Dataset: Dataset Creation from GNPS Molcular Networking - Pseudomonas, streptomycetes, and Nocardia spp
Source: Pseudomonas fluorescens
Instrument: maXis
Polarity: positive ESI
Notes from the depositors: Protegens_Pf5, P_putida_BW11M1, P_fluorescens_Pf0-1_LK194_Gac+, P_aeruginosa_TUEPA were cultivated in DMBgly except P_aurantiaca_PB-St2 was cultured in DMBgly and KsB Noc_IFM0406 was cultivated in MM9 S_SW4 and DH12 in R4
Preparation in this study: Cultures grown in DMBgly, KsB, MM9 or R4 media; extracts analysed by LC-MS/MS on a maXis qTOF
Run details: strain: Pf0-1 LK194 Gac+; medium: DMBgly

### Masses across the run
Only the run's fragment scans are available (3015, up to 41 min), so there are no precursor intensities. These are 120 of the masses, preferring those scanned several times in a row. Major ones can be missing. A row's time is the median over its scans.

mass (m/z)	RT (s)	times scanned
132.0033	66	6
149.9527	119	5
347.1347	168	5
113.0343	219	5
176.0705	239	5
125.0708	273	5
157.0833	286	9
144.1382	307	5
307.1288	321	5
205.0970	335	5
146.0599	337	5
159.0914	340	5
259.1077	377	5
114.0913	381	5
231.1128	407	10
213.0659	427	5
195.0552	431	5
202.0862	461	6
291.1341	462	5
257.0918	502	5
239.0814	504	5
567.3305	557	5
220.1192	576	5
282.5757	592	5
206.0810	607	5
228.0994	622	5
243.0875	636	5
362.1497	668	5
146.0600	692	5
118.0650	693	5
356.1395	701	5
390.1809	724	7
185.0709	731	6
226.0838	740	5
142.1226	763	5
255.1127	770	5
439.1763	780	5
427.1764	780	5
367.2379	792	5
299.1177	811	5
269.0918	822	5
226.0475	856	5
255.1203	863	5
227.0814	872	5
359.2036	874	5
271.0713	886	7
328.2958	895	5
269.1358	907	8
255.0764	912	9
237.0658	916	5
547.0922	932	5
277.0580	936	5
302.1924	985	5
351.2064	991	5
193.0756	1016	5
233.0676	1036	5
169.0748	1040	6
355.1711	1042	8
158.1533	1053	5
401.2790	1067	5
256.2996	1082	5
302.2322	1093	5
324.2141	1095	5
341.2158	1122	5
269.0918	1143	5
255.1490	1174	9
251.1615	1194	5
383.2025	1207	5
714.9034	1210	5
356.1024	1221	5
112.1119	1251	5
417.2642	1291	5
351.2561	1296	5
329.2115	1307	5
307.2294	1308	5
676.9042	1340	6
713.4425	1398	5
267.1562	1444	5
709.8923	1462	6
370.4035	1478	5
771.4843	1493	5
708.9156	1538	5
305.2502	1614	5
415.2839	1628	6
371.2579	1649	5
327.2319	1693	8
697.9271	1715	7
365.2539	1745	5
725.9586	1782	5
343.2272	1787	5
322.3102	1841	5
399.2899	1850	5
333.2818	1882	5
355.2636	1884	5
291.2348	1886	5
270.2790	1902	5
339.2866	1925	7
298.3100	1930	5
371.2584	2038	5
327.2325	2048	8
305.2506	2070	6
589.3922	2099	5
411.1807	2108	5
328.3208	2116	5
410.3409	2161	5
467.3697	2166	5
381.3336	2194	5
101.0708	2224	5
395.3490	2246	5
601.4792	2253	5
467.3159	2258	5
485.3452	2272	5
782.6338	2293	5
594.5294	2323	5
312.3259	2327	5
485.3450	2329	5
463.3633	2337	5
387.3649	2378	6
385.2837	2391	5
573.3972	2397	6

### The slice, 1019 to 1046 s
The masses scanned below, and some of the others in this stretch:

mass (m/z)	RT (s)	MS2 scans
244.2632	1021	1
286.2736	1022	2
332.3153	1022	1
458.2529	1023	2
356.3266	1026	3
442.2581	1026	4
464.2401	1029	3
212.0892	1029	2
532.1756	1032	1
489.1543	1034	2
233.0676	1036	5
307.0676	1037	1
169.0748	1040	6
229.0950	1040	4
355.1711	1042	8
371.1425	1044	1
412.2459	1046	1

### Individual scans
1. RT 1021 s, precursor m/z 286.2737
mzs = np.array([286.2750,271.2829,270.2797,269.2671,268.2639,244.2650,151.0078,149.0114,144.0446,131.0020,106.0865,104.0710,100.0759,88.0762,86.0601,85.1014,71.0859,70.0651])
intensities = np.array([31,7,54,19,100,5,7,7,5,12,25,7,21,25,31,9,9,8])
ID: The ion is C17H36NO2+.
Peaks: 286.2750 precursor | 268.2639 C17H34NO+ (H2O lost) | 244.2650 C15H34NO+ (C2H2O lost) | 85.1014 C6H13+ | 71.0859 C5H11+

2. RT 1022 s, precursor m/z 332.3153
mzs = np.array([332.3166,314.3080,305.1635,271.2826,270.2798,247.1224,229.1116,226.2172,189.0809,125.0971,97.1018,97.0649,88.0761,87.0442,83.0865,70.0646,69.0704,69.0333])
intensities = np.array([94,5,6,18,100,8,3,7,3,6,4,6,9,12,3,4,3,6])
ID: Ion C19H42NO3+, likely [M+H]+ of C19H41NO3; structure open.
Possible structures for C19H41NO3 [M+H]+ (probability): CCCCCCCCCCCCCN(CCO)CCOCCO (in silico) (0.16) | not listed (0.84)
Peaks: 332.3166 precursor | 270.2798 C17H36NO+ (C2H6O2 lost) | 125.0971 C8H13O+ | 97.0649 C6H9O+ | 88.0761 C4H10NO+ | 87.0442 C4H7O2+ | 69.0333 C4H5O+

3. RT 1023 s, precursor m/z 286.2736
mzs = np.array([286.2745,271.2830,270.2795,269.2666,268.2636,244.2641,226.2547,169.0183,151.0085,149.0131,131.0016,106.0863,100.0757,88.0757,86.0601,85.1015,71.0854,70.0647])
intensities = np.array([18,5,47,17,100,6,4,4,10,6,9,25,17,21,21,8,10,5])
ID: The ion is C17H36NO2+.
Peaks: 286.2745 precursor | 268.2636 C17H34NO+ (H2O lost) | 244.2641 C15H34NO+ (C2H2O lost) | 85.1015 C6H13+ | 71.0854 C5H11+

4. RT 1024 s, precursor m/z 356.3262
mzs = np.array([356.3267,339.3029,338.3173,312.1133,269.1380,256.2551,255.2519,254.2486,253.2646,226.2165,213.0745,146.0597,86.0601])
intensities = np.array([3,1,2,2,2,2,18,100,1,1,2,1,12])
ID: Ion C20H42N3O2+, likely [M+H]+ of C20H41N3O2; structure open.
Peaks: 356.3267 precursor | 254.2486 C16H32NO+ (C4H10N2O lost) | 86.0601 C4H8NO+

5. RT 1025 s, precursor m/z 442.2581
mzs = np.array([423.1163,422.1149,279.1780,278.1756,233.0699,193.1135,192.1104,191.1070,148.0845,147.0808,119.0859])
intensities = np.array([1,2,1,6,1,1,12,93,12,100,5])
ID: Best ion formula, uncertain: C26H36NO5+.
Peaks: 278.1756 C16H24NO3+ (C10H12O2 lost) | 191.1070 C12H15O2+ | 147.0808 C10H11O+ | 119.0859 C9H11+

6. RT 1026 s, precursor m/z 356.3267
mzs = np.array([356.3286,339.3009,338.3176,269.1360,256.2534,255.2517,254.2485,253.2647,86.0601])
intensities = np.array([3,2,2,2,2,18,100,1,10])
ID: Ion C20H42N3O2+, likely [M+H]+ of C20H41N3O2; structure open.
Peaks: 356.3286 precursor | 254.2485 C16H32NO+ (C4H10N2O lost) | 86.0601 C4H8NO+

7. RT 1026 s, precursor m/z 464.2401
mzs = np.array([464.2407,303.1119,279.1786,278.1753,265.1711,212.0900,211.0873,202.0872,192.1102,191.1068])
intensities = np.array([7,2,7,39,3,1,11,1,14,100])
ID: Ion C26H35NNaO5+, likely [M+Na]+ of C26H35NO5; structure open. This ion alone may not settle the call.
Peaks: 464.2407 precursor | 278.1753 C16H24NO3+ (C10H11NaO2 lost) | 191.1068 C12H15O2+

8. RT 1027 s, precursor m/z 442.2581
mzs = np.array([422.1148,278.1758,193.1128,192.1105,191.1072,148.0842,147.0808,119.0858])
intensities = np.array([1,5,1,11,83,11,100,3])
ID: Elutes with scan 7, and the two masses fit one molecule, C26H35NO5, as [M+Na]+ there and [M+H]+ here. So this ion is probably C26H36NO5+.
Peaks: 278.1758 C16H24NO3+ (C10H12O2 lost) | 191.1072 C12H15O2+ | 147.0808 C10H11O+

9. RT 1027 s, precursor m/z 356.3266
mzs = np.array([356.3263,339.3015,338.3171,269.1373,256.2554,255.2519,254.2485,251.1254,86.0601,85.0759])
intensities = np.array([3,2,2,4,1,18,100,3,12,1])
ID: Ion C20H42N3O2+, likely [M+H]+ of C20H41N3O2; structure open.
Peaks: 356.3263 precursor | 254.2485 C16H32NO+ (C4H10N2O lost) | 86.0601 C4H8NO+

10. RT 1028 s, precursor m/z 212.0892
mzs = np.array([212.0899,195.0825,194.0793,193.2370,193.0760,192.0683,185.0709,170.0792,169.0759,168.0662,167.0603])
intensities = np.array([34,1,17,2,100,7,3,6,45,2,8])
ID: Likely calcium adduct ion: CaC10H20S+.

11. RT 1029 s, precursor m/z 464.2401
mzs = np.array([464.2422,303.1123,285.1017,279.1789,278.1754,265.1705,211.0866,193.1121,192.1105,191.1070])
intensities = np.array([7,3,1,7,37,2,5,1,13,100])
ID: Ion C26H35NNaO5+, likely [M+Na]+ of C26H35NO5; structure open. This ion alone may not settle the call.
Peaks: 464.2422 precursor | 278.1754 C16H24NO3+ (C10H11NaO2 lost) | 191.1070 C12H15O2+

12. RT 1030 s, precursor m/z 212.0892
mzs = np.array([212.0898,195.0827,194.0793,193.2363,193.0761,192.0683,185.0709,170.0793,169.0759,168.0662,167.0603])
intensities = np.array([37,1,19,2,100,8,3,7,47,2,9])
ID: Likely calcium adduct ion: CaC10H20S+.

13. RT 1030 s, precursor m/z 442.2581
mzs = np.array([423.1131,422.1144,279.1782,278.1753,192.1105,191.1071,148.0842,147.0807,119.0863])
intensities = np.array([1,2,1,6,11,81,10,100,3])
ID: Elutes with scan 7, and together they fit one molecule, C26H35NO5, as [M+Na]+ there and [M+H]+ here. The ion is then C26H36NO5+.
Peaks: 278.1753 C16H24NO3+ (C10H12O2 lost) | 191.1071 C12H15O2+ | 147.0807 C10H11O+

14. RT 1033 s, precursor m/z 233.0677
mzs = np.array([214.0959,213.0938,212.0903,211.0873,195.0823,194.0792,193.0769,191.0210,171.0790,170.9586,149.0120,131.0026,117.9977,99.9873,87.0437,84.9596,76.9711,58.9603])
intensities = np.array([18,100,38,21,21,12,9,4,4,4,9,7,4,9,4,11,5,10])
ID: Best ion formula, uncertain: C13H10N2NaO+. This ion alone may not settle the call. Some main peaks are unassigned, so the spectrum may be mixed.

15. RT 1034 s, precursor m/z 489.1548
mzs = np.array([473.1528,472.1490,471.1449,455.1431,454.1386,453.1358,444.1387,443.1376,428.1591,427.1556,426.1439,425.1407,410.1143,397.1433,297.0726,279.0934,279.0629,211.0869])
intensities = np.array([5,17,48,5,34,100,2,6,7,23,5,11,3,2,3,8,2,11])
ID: Formula C19H18F2N10O4 ([M+H]+), rings plus double bonds: 15. No structure assigned.
Peaks: 471.1449 C19H17F2N10O3+ (H2O lost) | 453.1358 C19H15F2N10O2+ (2 H2O lost) | 427.1556 C18H17F2N10O+ (CH2O3 lost) | 425.1407 C18H15F2N10O+ (CH2O2 + H2O lost)

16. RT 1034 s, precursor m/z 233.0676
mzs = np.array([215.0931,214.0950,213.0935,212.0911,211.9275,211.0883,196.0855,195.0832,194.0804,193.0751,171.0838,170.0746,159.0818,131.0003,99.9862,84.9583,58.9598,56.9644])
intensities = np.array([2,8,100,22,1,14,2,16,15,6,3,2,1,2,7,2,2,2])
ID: Best ion formula, uncertain: C13H10N2NaO+. This ion alone may not settle the call. Some main peaks are unassigned, so the spectrum may be mixed.

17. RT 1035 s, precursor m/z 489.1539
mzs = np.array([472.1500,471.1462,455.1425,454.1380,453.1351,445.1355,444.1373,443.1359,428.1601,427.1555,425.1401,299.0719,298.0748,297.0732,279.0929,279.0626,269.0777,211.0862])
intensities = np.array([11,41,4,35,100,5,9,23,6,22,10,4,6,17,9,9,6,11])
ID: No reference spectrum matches. No formula scored well. Neutral losses: H2O to 471.1462, 2 H2O to 453.1351.

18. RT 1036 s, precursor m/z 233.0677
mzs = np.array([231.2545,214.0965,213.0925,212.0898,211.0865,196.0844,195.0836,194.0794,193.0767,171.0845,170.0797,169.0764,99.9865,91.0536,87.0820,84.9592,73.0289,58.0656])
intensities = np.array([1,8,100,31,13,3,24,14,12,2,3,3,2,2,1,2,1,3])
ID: The ion is C13H10N2NaO+. This ion alone may not settle the call. Some main peaks are unassigned, so the spectrum may be mixed.

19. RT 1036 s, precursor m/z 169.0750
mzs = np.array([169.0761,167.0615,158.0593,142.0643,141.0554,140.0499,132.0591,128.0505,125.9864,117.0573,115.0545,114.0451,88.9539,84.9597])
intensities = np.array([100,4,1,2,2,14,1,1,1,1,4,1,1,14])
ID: Ion C11H9N2+, likely [M+H]+ of C11H8N2; structure open.

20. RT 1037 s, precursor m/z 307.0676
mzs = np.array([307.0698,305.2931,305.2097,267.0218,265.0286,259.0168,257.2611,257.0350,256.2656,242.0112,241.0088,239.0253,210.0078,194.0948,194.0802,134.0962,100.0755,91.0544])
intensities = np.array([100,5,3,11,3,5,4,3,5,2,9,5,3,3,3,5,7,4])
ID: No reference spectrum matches. No formula scored well. Low-mass fragments fit 91.0544 C7H7+. Possible markers: 91.0544 (benzyl or tropylium).

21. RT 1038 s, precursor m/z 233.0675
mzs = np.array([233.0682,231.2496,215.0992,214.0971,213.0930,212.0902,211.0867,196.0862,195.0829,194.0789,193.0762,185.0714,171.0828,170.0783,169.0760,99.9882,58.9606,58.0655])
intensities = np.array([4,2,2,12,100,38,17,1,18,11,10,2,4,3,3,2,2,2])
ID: The ion is C13H10N2NaO+. This ion alone may not settle the call. Some main peaks are unassigned, so the spectrum may be mixed.

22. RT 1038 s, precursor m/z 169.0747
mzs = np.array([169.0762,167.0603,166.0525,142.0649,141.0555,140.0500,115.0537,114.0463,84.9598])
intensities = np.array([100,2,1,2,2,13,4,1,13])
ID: Ion C11H9N2+, likely [M+H]+ of C11H8N2; structure open.
Peaks: 169.0762 precursor | 142.0649 C10H8N+ (HCN lost) | 140.0500 C10H6N+ (CH3N lost) | 115.0537 C9H7+ (C2H2N2 lost)

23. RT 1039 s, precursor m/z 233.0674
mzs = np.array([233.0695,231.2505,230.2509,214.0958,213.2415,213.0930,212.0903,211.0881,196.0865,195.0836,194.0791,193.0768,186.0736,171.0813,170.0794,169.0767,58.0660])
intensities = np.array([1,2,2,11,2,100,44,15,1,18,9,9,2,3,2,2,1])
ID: The ion is C13H10N2NaO+. This ion alone may not settle the call. Some main peaks are unassigned, so the spectrum may be mixed.

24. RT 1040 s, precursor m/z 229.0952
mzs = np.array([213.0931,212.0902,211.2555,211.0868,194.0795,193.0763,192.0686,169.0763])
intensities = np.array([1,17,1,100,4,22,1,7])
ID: [M+H]+ of C13H12N2O2; a weak lead is 1-(9H-pyrido[3,4-b]indol-1-yl)ethane-1,2-diol, OCC(O)c1nccc2c1[nH]c1ccccc12 or something close to it. Class: Harmala alkaloids.
Possible structures for C13H12N2O2 [M+H]+ (probability): 1-(9H-pyrido[3,4-b]indol-1-yl)ethane-1,2-diol, OCC(O)c1nccc2c1[nH]c1ccccc12 (0.38) | [1-(hydroxymethyl)-9H-pyrido[3,4-b]indol-3-yl]methanol, OCc1cc2c([nH]c3ccccc32)c(CO)n1 (0.03) | not listed (0.59)
Peaks: 211.0868 C13H11N2O+ (H2O lost) | 193.0763 C13H9N2+ (2 H2O lost) | 169.0763 C11H9N2+ (C2H4O2 lost)

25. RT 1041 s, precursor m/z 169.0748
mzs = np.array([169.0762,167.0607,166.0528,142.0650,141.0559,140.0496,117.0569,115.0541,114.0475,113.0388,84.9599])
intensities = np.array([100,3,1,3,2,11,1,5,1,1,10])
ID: Ion C11H9N2+, likely [M+H]+ of C11H8N2; structure open.
Peaks: 169.0762 precursor | 142.0650 C10H8N+ (HCN lost) | 140.0496 C10H6N+ (CH3N lost) | 115.0541 C9H7+ (C2H2N2 lost) | 113.0388 C9H5+ (C2H4N2 lost)

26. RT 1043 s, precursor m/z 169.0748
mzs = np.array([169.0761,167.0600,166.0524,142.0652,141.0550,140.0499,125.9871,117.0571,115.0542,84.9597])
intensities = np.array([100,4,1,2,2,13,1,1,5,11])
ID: Ion C11H9N2+, likely [M+H]+ of C11H8N2; structure open.
Peaks: 169.0761 precursor | 142.0652 C10H8N+ (HCN lost) | 140.0499 C10H6N+ (CH3N lost) | 115.0542 C9H7+ (C2H2N2 lost)

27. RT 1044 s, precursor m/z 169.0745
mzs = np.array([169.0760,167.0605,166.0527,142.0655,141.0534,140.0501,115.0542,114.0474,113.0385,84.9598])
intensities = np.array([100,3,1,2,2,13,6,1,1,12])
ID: Ion C11H9N2+, likely [M+H]+ of C11H8N2; structure open.
Peaks: 169.0760 precursor | 142.0655 C10H8N+ (HCN lost) | 140.0501 C10H6N+ (CH3N lost) | 115.0542 C9H7+ (C2H2N2 lost) | 113.0385 C9H5+ (C2H4N2 lost)

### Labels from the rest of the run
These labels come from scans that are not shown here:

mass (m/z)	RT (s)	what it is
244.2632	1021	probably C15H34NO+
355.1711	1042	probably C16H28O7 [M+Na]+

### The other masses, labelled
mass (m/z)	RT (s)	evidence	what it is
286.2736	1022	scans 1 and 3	C17H36NO2+
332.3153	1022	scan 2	probably C19H41NO3 [M+H]+
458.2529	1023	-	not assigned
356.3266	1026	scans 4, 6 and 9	probably C20H41N3O2 [M+H]+
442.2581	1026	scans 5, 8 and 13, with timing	probably [M+H]+ of the molecule that gives 464.2401 (C26H35NO5)
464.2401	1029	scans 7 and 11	probably C26H35NO5 [M+Na]+
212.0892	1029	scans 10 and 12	probably a calcium adduct ion
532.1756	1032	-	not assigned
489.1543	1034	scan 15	probably C19H18F2N10O4 [M+H]+
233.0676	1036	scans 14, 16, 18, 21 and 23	tentatively C13H10N2NaO+ (the spectrum may be mixed)
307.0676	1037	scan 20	not assigned
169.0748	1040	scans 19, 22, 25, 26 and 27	probably C11H8N2 [M+H]+
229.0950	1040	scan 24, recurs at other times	tentatively 1-(9H-pyrido[3,4-b]indol-1-yl)ethane-1,2-diol or an isomer, C13H12N2O2 [M+H]+ (perhaps background, or a peak's tail)
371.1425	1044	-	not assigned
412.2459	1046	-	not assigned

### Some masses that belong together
- At 1029 s, 2 masses probably come from one molecule, C26H35NO5: 464.2401 [M+Na]+ and 442.2581 [M+H]+.